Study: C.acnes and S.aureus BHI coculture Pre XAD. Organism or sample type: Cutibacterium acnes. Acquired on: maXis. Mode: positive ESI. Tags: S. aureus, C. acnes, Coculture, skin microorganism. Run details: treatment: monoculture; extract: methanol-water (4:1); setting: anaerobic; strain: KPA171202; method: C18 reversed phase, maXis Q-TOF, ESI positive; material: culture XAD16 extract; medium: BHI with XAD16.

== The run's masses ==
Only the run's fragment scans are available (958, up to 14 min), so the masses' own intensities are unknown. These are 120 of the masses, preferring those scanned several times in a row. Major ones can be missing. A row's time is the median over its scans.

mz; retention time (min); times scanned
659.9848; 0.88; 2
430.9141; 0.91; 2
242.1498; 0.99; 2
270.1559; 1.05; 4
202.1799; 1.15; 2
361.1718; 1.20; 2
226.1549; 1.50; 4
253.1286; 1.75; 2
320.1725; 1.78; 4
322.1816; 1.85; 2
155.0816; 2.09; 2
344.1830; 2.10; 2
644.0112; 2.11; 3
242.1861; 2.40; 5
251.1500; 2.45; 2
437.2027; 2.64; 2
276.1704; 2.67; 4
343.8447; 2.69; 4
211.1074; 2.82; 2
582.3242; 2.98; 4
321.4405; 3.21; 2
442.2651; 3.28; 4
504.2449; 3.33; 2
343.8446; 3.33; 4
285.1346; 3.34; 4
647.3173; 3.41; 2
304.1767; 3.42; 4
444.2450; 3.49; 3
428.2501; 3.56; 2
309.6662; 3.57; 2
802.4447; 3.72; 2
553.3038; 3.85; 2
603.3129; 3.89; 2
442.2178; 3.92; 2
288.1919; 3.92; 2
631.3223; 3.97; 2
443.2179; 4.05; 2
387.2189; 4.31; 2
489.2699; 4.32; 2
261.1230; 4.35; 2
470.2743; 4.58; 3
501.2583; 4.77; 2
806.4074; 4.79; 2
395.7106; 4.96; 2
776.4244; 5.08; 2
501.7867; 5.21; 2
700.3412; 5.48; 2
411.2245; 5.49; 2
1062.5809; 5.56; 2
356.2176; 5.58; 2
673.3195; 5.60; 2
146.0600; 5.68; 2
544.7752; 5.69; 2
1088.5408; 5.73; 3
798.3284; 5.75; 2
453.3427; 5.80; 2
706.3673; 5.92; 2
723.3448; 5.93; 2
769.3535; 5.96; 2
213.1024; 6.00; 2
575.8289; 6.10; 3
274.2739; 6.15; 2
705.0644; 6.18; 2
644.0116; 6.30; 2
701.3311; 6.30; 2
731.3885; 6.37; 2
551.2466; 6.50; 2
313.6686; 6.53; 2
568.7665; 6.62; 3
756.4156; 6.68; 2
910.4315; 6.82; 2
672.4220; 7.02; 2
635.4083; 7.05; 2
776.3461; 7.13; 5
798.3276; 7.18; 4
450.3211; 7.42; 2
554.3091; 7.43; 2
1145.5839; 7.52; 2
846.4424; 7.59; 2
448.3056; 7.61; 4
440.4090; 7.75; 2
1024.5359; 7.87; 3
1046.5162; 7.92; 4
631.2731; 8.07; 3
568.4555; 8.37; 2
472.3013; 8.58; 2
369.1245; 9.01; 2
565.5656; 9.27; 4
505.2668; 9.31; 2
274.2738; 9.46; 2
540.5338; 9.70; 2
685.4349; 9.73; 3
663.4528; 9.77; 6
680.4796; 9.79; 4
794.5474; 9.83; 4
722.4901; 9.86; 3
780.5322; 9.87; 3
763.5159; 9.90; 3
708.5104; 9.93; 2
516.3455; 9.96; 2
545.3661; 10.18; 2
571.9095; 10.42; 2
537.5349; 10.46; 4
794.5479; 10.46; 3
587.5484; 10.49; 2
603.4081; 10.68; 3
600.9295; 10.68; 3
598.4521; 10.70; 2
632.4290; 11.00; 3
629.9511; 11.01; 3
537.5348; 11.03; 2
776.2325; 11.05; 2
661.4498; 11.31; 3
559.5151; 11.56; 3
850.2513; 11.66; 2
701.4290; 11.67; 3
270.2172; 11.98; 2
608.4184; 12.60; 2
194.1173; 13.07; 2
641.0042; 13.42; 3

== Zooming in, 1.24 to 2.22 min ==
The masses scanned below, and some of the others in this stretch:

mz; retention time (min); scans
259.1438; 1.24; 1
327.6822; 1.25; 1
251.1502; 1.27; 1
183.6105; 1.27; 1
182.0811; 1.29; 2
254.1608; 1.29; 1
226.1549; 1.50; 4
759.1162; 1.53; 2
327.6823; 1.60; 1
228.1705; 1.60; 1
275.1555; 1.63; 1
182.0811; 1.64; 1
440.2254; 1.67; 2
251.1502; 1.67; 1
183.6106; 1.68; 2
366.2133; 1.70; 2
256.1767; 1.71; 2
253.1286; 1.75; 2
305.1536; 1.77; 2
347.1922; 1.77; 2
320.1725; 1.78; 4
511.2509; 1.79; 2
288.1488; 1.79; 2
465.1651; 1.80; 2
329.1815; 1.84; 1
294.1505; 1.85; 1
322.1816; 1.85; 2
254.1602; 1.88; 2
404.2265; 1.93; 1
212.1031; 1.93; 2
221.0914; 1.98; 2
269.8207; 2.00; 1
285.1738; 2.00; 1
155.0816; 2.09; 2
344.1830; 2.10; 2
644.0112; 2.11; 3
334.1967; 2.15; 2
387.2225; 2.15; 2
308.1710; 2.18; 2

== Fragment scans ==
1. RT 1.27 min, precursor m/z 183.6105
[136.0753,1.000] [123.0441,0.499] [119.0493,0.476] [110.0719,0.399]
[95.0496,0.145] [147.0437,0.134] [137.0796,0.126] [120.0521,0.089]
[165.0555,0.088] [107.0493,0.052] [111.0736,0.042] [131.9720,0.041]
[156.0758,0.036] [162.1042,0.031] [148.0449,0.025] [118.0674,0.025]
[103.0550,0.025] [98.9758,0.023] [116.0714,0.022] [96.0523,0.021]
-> No annotation.

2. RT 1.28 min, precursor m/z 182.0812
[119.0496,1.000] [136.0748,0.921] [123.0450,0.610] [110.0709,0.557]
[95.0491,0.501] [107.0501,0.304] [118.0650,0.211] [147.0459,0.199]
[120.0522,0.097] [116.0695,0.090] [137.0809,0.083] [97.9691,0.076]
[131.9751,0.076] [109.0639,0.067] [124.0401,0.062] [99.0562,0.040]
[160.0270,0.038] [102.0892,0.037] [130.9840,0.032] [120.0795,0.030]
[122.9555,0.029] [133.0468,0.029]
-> Tentatively Tyrosine, NC(Cc1ccc(O)cc1)C(=O)O (C9H11NO3, [M+H]+). This spectrum alone may not be enough to confirm it.
Peaks: 95.0491 C6H7O+ loss of C3H5NO2; 109.0639 C7H9O+ loss of C2H3NO2; 118.0650 C8H8N+ loss of CH2O2 + H2O; 119.0496 C8H7O+ loss of CH5NO2; 124.0401 C6H6NO2+ loss of C3H6O; 136.0748 C8H10NO+ loss of CH2O2
Structure candidates for C9H11NO3 [M+H]+, most likely first: Tyrosine, NC(Cc1ccc(O)cc1)C(=O)O (0.61); not listed (0.39)

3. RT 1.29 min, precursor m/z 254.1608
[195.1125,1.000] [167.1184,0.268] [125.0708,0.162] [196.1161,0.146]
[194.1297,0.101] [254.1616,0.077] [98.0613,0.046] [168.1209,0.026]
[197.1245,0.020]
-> [M+H]+ of C11H19N5O2; a weak lead is Verpacamide A, NC(N)=NCCCC1NC(=O)C2CCCN2C1=O or something close to it. Class: Carboxylic acids and derivatives.
Peaks: 125.0708 C6H9N2O+; 167.1184 C9H15N2O+ loss of C2H5N3O; 195.1125 C10H15N2O2+ loss of CH5N3; 254.1616 precursor

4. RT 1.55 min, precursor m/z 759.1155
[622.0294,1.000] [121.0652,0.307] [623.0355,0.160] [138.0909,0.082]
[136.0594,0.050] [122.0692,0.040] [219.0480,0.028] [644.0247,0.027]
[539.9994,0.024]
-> Low-mass fragments fit 138.0909 C8H12NO+, 121.0652 C8H9O+.

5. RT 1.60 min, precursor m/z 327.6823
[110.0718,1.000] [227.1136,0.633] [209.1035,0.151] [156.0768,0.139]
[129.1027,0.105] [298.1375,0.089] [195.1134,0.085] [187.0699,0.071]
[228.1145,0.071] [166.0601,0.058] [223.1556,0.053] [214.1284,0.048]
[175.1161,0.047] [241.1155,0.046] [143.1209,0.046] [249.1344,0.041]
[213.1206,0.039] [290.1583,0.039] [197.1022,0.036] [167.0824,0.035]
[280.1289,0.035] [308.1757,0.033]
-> No confident match or formula.

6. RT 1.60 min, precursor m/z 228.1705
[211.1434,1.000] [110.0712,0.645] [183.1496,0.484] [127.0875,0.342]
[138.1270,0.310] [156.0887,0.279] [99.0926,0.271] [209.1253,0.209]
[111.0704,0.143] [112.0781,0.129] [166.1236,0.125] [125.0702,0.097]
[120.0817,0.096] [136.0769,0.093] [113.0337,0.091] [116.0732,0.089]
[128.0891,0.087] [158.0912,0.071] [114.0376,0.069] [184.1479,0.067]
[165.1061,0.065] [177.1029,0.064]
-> Ion formula probably C11H22N3O2+. This spectrum alone may not be enough to confirm it.
Peaks: 110.0712 C5H8N3+; 113.0337 C4H5N2O2+; 120.0817 C8H10N+; 125.0702 C6H9N2O+; 127.0875 C6H11N2O+; 138.1270 C9H16N+ loss of C2H6N2O2; 183.1496 C10H19N2O+ loss of CH3NO; 211.1434 C11H19N2O2+ loss of NH3

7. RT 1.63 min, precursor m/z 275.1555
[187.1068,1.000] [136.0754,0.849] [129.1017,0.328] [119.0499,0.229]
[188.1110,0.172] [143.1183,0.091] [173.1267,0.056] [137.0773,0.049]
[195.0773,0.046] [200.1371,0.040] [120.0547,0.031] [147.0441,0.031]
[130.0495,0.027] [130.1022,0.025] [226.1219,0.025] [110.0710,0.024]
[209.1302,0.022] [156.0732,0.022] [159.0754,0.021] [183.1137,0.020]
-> Low-mass fragments fit 143.1183 C7H15N2O+.

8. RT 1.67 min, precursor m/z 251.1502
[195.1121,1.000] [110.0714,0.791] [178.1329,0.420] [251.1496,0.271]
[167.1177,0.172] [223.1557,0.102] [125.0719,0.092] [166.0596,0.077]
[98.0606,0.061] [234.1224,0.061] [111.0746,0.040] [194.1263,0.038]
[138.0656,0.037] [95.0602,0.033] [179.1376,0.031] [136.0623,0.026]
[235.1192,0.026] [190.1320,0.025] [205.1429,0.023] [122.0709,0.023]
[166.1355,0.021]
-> Likely formula C12H18N4O2 ([M+H]+, ion C12H19N4O2+).
Peaks: 98.0606 C5H8NO+; 110.0714 C5H8N3+; 167.1177 C9H15N2O+ loss of C3H4N2O; 178.1329 C10H16N3+ loss of C2H3NO2; 195.1121 C10H15N2O2+ loss of C2H4N2; 223.1557 C11H19N4O+ loss of CO; 251.1496 precursor
Structure candidates for C12H18N4O2 [M+H]+, most likely first: Cyclo(histidyl-leucyl), CC(C)CC1NC(=O)C(Cc2cnc[nH]2)NC1=O (0.37); not listed (0.63)

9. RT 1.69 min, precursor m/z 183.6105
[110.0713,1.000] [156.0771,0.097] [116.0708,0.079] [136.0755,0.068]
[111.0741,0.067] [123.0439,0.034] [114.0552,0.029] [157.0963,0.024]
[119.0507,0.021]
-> No confident match or formula.

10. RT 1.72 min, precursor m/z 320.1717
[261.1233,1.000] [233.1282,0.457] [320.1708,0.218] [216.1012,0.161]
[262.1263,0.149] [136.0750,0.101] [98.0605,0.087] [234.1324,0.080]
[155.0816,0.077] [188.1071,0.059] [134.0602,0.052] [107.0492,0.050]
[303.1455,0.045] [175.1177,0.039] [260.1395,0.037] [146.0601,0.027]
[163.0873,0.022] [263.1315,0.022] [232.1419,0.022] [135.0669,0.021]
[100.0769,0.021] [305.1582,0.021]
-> [M+H]+ of C15H21N5O3; a weak lead is N=C(N)NCCCC1NC(=O)C(Cc2ccc(O)cc2)NC1=O or something close to it.
Peaks: 98.0605 C5H8NO+; 107.0492 C7H7O+; 134.0602 C8H8NO+; 136.0750 C8H10NO+; 155.0816 C7H11N2O2+; 188.1071 C12H14NO+; 216.1012 C13H14NO2+; 233.1282 C13H17N2O2+ loss of C2H5N3O; 261.1233 C14H17N2O3+ loss of CH5N3; 303.1455 C15H19N4O3+ loss of NH3; 320.1708 precursor

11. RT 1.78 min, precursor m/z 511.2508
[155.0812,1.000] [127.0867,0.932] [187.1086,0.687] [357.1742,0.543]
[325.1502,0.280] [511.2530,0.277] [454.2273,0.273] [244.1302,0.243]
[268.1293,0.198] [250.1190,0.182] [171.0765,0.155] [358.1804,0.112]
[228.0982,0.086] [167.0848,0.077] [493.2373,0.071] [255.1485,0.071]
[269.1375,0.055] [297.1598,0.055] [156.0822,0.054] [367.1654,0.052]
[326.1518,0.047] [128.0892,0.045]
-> [M+H]+ of C22H34N6O8; a weak lead is CC(NC(=O)C1CCCN1C(=O)CNC(=O)C1CC(O)CN1C(=O)C1CCCN1C(=O)CN)C(=O)O or something close to it. Class: Polypeptides.
Peaks: 127.0867 C6H11N2O+; 155.0812 C7H11N2O2+; 167.0848 C13H11+; 171.0765 C7H11N2O3+; 187.1086 C8H15N2O3+; 228.0982 C9H14N3O4+; 250.1190 C12H16N3O3+; 255.1485 C16H19N2O+; 268.1293 C12H18N3O4+; 269.1375 C14H21O5+; 297.1598 C18H21N2O2+; 325.1502 C14H21N4O5+; 511.2530 precursor

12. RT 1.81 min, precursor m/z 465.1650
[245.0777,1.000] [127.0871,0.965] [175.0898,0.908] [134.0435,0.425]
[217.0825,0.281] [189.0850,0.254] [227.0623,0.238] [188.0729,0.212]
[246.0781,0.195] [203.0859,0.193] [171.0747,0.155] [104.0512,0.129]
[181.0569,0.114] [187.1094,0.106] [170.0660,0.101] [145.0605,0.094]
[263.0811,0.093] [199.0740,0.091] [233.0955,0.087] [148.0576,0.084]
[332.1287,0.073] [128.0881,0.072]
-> Likely formula C17H28N4O9S ([M+H]+, ion C17H29N4O9S+).
Peaks: 127.0871 C6H11N2O+; 145.0605 C5H9N2O3+; 170.0660 C4H12NO6+; 175.0898 C7H15N2OS+; 187.1094 C11H13N3+•; 188.0729 C8H14NO2S+; 199.0740 C5H15N2O4S+; 217.0825 C8H13N2O5+; 227.0623 C4H11N4O7+; 263.0811 C8H15N4O4S+
Structure candidates for C17H28N4O9S [M+H]+, most likely first: CSCCC(NC(=O)C(C)N)C(=O)NC(CCC(=O)O)C(=O)NC(CC(=O)O)C(=O)O (in silico) (0.22); not listed (0.78)

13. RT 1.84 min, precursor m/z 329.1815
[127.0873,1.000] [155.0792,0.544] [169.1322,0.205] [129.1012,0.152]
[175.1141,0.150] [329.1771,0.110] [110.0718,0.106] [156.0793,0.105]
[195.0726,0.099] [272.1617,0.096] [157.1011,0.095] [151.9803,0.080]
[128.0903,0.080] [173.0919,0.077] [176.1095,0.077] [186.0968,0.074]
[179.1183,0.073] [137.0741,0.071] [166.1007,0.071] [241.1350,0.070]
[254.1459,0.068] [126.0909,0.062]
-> Ion formula probably C14H25N4O5+. This scan alone may not settle the call.

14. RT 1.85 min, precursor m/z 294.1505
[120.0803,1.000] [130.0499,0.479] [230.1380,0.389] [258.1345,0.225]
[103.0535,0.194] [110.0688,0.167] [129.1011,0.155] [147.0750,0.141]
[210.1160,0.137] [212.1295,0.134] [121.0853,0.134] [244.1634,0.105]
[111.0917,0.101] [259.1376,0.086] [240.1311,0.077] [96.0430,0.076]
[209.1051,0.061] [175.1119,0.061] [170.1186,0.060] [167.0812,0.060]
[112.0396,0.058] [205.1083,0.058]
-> Low-mass fragments fit 120.0803 C8H10N+, 112.0396 C5H6NO2+.

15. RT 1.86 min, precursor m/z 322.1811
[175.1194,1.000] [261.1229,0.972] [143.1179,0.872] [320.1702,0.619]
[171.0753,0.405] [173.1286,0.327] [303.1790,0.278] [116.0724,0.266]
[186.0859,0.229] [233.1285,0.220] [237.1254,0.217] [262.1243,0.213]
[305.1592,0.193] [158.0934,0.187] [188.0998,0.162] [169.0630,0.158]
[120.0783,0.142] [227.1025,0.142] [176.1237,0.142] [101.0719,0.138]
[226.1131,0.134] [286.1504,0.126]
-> Low-mass fragments fit 173.1286 C8H17N2O2+, 143.1179 C7H15N2O+.

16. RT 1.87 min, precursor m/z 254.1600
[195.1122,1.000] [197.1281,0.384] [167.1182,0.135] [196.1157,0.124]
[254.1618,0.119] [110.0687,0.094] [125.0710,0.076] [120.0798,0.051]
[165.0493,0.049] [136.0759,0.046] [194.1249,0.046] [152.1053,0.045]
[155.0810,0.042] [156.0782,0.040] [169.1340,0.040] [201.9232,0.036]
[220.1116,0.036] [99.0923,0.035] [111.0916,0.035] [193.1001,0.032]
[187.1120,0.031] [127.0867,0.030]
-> [M+H]+ of C11H19N5O2; a weak lead is Verpacamide A, NC(N)=NCCCC1NC(=O)C2CCCN2C1=O or something close to it.
Peaks: 120.0798 C8H10N+; 125.0710 C6H9N2O+; 136.0759 C8H10NO+; 155.0810 C7H11N2O2+ loss of C4H9N3; 167.1182 C9H15N2O+ loss of C2H5N3O; 169.1340 C9H17N2O+ loss of C2H3N3O; 195.1122 C10H15N2O2+ loss of CH5N3; 197.1281 C10H17N2O2+ loss of CH3N3; 254.1618 precursor

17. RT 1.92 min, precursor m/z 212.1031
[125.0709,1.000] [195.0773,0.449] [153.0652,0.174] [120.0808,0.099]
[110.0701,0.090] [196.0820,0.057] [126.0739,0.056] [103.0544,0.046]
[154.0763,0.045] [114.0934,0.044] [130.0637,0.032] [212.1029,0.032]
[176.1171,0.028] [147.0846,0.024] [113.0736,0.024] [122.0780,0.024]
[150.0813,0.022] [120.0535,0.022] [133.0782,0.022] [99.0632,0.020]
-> Likely formula C9H13N3O3 ([M+H]+, ion C9H14N3O3+). Class: Carboxylic acids and derivatives. This scan alone may not settle the call.
Peaks: 103.0544 C8H7+; 120.0808 C8H10N+ loss of CH4N2O3; 125.0709 C6H9N2O+ loss of C3H5NO2; 153.0652 C7H9N2O2+ loss of C2H5NO; 195.0773 C9H11N2O3+ loss of NH3; 212.1029 precursor

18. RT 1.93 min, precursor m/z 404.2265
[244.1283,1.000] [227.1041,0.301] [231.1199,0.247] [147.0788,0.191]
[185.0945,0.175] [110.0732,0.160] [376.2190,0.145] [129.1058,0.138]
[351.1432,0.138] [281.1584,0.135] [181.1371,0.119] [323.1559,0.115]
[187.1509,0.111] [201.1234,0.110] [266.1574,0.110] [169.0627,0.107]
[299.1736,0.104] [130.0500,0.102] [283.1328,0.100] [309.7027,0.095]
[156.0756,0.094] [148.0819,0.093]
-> Low-mass fragments fit 130.0500 C5H8NO3+.

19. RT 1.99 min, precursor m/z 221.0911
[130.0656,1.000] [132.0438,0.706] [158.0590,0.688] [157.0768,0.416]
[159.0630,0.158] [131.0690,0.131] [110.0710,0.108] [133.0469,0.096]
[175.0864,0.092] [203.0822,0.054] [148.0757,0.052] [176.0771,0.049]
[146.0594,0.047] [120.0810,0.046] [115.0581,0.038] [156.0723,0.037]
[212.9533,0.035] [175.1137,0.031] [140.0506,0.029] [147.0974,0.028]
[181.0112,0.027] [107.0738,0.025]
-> Tentatively Oxindolylalanine, NC(CC1C(=O)Nc2ccccc21)C(=O)O (C11H12N2O3, [M+H]+). This scan alone may not settle the call.
Peaks: 120.0810 C8H10N+; 130.0656 C9H8N+ loss of C2H5NO3; 132.0438 C8H6NO+ loss of C3H7NO2; 146.0594 C9H8NO+ loss of C2H5NO2; 148.0757 C9H10NO+ loss of C2H3NO2; 157.0768 C10H9N2+ loss of CH2O2 + H2O; 158.0590 C10H8NO+ loss of CH5NO2; 175.0864 C10H11N2O+ loss of CH2O2; 203.0822 C11H11N2O2+ loss of H2O
Structure candidates for C11H12N2O3 [M+H]+, most likely first: Oxindolylalanine, NC(CC1C(=O)Nc2ccccc21)C(=O)O (0.51); 2-amino-3-(3-hydroxyindol-3-yl)propanoic acid, NC(CC1(O)C=Nc2ccccc21)C(=O)O (0.03); not listed (0.46)

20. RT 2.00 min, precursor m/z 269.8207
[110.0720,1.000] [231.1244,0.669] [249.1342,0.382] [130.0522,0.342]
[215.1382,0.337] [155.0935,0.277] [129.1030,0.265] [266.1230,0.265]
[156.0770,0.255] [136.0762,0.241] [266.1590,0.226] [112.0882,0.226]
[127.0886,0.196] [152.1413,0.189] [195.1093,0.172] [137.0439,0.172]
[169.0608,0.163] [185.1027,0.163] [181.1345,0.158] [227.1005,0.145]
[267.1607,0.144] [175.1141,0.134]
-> No annotation.

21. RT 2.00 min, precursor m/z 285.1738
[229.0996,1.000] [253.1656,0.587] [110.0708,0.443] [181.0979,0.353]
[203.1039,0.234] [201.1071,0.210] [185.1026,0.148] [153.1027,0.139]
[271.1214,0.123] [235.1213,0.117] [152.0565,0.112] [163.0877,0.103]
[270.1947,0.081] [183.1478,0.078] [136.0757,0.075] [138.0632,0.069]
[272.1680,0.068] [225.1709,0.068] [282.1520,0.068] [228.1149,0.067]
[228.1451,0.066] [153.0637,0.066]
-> Low-mass fragments fit 136.0757 C8H10NO+, 110.0708 C5H8N3+.

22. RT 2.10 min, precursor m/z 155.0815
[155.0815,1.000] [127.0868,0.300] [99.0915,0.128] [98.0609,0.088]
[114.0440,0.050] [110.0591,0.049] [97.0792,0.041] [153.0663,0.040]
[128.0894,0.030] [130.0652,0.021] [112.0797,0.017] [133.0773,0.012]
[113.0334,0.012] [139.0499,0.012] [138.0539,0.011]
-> [M+H]+ of C7H10N2O2; a weak lead is Cyclo-prolylglycine, O=C1NCC(=O)N2CCCC12 or something close to it. This scan alone may not settle the call.
Peaks: 98.0609 C5H8NO+ loss of C2H3NO; 99.0915 C5H11N2+ loss of C2O2; 110.0591 C6H8NO+ loss of CH3NO; 127.0868 C6H11N2O+ loss of CO; 139.0499 C6H7N2O2+ loss of CH4; 155.0815 precursor

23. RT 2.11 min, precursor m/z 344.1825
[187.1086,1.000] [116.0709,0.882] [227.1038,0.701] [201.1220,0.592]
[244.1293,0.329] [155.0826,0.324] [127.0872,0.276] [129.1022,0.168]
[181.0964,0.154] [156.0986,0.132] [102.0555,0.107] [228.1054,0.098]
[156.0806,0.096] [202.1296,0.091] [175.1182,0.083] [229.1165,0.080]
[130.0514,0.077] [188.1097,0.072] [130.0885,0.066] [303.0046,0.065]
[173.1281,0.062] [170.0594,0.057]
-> Ion formula probably C15H26N3O6+.
Peaks: 102.0555 C4H8NO2+; 116.0709 C5H10NO2+; 127.0872 C6H11N2O+; 129.1022 C6H13N2O+; 156.0806 C11H10N+; 170.0594 C11H8NO+; 173.1281 C8H17N2O2+; 181.0964 C9H13N2O2+; 187.1086 C8H15N2O3+; 244.1293 C10H18N3O4+

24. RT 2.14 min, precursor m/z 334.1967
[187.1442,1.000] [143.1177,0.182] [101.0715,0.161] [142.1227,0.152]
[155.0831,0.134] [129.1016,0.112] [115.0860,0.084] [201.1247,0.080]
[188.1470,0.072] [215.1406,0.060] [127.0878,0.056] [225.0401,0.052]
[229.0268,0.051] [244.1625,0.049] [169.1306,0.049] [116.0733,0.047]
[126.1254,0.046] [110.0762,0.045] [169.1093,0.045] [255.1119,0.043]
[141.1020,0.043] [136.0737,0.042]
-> Likely formula C14H27N3O6 ([M+H]+, ion C14H28N3O6+).
Peaks: 101.0715 C4H9N2O+; 115.0860 C5H11N2O+; 129.1016 C6H13N2O+; 141.1020 C7H13N2O+; 142.1227 C8H16NO+; 143.1177 C7H15N2O+; 187.1442 C9H19N2O2+

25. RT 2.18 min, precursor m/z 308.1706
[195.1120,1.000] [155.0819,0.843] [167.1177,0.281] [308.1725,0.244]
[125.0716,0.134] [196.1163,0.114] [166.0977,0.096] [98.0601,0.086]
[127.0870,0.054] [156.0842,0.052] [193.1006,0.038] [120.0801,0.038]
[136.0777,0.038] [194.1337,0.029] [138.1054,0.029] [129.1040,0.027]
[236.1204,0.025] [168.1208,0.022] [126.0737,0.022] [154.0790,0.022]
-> Low-mass fragments fit 167.1177 C9H15N2O+, 166.0977 C8H12N3O+, 155.0819 C7H11N2O2+, 127.0870 C6H11N2O+, 98.0601 C5H8NO+.

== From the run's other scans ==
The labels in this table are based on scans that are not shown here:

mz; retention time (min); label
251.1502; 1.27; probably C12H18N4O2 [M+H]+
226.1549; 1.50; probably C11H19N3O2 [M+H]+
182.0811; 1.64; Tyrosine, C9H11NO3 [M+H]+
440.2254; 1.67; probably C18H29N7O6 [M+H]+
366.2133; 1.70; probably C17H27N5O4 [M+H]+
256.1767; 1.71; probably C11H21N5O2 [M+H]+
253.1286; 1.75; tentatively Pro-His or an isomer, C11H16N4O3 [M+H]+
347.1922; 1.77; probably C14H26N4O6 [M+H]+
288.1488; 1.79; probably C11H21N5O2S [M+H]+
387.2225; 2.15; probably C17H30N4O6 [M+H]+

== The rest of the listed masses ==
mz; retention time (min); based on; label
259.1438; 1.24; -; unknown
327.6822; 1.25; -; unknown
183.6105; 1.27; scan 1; unknown
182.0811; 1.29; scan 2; tentatively Tyrosine, C9H11NO3 [M+H]+
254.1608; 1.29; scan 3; tentatively Verpacamide A or an isomer, C11H19N5O2 [M+H]+
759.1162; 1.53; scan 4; unknown
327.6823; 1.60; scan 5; unknown
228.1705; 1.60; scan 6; tentatively C11H22N3O2+
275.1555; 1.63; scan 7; unknown
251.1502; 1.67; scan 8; probably C12H18N4O2 [M+H]+
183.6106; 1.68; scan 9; unknown
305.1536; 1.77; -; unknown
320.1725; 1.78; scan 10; tentatively N=C(N)NCCCC1NC(=O)C(Cc2ccc(O)cc2)NC1=O or an isomer, C15H21N5O3 [M+H]+
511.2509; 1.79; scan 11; tentatively CC(NC(=O)C1CCCN1C(=O)CNC(=O)C1CC(O)CN1C(=O)C1CCCN1C(=O)CN)C(=O)O or an isomer, C22H34N6O8 [M+H]+
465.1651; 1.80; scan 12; probably C17H28N4O9S [M+H]+
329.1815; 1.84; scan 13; tentatively C14H25N4O5+
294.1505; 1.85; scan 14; unknown
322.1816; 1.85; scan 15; unknown
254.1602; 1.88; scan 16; tentatively Verpacamide A or an isomer, C11H19N5O2 [M+H]+
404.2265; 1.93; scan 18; unknown
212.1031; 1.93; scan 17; probably C9H13N3O3 [M+H]+
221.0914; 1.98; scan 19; tentatively Oxindolylalanine, C11H12N2O3 [M+H]+
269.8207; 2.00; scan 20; unknown
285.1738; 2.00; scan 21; unknown
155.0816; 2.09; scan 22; tentatively Cyclo-prolylglycine or an isomer, C7H10N2O2 [M+H]+
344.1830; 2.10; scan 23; tentatively C15H26N3O6+
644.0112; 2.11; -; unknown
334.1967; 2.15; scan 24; probably C14H27N3O6 [M+H]+
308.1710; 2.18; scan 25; unknown